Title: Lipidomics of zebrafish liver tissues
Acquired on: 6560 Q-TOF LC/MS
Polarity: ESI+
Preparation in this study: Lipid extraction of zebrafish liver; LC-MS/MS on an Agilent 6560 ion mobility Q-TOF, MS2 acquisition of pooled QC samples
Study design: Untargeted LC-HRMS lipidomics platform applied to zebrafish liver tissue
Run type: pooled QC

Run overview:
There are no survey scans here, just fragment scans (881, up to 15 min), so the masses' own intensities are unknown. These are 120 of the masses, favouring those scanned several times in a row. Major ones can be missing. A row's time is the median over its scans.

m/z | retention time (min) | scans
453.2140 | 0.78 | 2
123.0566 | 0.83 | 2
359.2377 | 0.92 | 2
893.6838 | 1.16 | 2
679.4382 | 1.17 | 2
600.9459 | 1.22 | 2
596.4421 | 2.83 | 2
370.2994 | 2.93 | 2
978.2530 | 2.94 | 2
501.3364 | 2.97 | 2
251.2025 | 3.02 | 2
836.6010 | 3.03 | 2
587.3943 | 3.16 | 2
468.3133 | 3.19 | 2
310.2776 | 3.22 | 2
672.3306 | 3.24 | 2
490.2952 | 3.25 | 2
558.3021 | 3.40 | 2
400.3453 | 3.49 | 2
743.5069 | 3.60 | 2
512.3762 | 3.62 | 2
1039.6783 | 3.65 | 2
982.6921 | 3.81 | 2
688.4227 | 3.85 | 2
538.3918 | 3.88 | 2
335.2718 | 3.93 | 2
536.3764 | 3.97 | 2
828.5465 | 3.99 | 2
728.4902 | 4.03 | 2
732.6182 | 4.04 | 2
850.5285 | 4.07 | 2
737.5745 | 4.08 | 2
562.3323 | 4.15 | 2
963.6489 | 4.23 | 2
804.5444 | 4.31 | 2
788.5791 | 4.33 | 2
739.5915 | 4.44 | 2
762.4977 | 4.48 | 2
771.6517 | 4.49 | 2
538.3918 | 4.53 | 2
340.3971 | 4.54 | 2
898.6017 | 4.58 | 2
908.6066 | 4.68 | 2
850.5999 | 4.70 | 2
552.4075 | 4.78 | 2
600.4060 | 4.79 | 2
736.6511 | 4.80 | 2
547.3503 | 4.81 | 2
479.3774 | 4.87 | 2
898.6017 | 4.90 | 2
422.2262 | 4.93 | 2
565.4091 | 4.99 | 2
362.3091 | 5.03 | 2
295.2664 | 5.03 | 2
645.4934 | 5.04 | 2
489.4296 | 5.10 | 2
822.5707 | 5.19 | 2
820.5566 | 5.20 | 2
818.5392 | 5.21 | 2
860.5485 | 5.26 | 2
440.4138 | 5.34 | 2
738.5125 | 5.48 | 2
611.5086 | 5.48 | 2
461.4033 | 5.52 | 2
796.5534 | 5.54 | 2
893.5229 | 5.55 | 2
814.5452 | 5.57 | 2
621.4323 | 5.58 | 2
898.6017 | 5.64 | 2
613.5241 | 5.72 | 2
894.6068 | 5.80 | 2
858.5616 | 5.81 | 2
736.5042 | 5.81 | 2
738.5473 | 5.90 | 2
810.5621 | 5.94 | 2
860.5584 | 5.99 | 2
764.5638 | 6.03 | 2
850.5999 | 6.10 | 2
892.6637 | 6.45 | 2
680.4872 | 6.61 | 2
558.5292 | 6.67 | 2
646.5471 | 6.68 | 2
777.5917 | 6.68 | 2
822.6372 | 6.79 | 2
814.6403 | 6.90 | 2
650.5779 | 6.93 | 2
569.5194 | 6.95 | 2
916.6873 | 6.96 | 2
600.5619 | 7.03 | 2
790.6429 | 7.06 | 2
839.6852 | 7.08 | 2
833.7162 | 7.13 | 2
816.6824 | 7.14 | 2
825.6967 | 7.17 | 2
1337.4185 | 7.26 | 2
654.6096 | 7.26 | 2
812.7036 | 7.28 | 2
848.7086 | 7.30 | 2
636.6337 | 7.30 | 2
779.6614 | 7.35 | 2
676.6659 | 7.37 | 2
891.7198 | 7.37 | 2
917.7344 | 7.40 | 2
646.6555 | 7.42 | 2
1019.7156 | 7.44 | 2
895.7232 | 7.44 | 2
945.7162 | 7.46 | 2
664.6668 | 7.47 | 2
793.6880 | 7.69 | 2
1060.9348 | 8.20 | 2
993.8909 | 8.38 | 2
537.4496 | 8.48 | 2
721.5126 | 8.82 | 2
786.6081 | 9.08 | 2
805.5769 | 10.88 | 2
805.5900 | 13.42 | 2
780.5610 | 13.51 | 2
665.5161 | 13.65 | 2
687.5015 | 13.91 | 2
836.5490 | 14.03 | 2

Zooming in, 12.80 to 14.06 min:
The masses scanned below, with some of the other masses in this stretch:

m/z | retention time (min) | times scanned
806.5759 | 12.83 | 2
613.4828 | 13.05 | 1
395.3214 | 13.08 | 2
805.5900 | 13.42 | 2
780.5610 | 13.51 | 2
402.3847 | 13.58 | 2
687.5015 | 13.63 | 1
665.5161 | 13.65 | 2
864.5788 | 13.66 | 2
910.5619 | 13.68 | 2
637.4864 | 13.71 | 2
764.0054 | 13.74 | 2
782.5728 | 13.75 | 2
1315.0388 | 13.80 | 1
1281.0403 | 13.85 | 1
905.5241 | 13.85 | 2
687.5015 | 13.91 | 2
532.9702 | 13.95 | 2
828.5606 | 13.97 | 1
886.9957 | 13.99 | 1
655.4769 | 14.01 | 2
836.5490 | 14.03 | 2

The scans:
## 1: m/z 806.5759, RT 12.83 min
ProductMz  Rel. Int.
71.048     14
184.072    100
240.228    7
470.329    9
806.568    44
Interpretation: Likely formula C46H80NO8P ([M+H]+, ion C46H81NO8P+). Likely class: Glycerophospholipids.
Peaks:
- 806.568 = precursor
- 184.072 = C5H15NO4P+
- 71.048 = C4H7O+

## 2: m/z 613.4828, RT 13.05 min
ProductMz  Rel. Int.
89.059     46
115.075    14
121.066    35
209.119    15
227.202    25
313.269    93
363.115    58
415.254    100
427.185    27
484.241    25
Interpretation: Low-mass fragments fit 121.066 C8H9O+, 89.059 C4H9O2+. Commonly read as 89.059 (polyethylene glycol unit), though other structures fit.

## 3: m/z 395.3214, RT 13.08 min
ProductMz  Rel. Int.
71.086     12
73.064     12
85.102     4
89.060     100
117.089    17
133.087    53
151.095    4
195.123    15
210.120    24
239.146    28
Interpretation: Low-mass fragments fit 133.087 C6H13O3+, 89.060 C4H9O2+, 71.086 C5H11+. Commonly read as 133.087 (polyethylene glycol unit), 89.060 (polyethylene glycol unit), though other structures fit.

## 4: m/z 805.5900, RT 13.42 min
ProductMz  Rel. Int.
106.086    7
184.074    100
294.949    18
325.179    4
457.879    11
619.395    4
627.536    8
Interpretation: A weak lead: SM 41:7;O3, C46H81N2O7P, [M+H]+.
Peaks:
- 325.179 = C21H25O3+
- 184.074 = C5H15NO4P+
- 106.086 = C4H12NO2+

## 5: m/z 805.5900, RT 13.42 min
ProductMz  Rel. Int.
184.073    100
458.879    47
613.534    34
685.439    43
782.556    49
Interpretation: A weak lead: SM 41:6;O4, C46H83N2O8P, [M+H-H2O]+.

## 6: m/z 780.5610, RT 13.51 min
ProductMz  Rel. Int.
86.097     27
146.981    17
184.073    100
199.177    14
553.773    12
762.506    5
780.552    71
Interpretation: Likely formula C44H78NO8P ([M+H]+, ion C44H79NO8P+). Likely class: Glycerophospholipids. This scan alone may not settle the call.
Peaks:
- 780.552 = precursor
- 184.073 = C5H15NO4P+
- 86.097 = C5H12N+

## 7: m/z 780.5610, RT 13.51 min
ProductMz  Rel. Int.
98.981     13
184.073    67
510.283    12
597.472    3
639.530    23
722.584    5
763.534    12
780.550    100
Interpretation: Best ion formula, uncertain: C42H80NNaO8P+. This ion alone may not settle the call.
Peaks:
- 780.550 = precursor
- 639.530 = C40H72NaO4+

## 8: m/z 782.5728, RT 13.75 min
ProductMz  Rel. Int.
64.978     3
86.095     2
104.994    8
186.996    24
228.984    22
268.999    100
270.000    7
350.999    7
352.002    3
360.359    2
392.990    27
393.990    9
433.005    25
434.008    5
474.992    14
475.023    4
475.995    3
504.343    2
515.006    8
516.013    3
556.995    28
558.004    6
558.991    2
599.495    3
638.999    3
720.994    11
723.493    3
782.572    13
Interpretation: Best ion formula, uncertain: C42H82NNaO8P+. This spectrum alone may not be enough to confirm it.

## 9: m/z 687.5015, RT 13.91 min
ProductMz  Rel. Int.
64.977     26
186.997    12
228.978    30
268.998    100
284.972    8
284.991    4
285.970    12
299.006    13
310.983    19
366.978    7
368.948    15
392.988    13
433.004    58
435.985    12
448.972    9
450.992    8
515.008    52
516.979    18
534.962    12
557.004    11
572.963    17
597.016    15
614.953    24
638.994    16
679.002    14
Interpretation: Best ion formula, uncertain: C38H72O8P+. Some main peaks are unassigned, so the spectrum may be mixed.

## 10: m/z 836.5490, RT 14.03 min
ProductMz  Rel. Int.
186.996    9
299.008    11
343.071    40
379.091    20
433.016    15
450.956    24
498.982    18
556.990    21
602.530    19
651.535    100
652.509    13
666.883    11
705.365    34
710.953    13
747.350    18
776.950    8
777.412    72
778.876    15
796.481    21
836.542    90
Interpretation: Level 3: PS 40:6 | C46H78NO10P | [M+H]+.
Peaks:
- 836.542 = precursor
- 379.091 = C18H20O7P+
- 343.071 = C18H16O5P+
- 299.008 = C15H8O5P+

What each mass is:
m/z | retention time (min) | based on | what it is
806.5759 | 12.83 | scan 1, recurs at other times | probably C46H80NO8P [M+H]+ (perhaps background, or a peak's tail)
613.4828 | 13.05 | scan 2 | unknown
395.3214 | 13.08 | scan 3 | unknown
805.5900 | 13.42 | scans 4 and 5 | tentatively SM 41:7;O3, C46H81N2O7P [M+H]+
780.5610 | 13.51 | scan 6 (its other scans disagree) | probably C44H78NO8P [M+H]+
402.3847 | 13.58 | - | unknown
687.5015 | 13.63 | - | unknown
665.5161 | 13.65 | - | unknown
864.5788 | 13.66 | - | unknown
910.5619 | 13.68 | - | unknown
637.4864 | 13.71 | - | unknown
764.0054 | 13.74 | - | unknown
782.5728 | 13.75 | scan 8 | tentatively C42H82NNaO8P+
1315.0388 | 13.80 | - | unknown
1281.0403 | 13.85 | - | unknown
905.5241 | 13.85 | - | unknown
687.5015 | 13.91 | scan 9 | tentatively C38H72O8P+ (the spectrum may be mixed)
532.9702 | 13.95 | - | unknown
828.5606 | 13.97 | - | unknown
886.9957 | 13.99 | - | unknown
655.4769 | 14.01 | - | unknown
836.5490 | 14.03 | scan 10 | PS 40:6, C46H78NO10P [M+H]+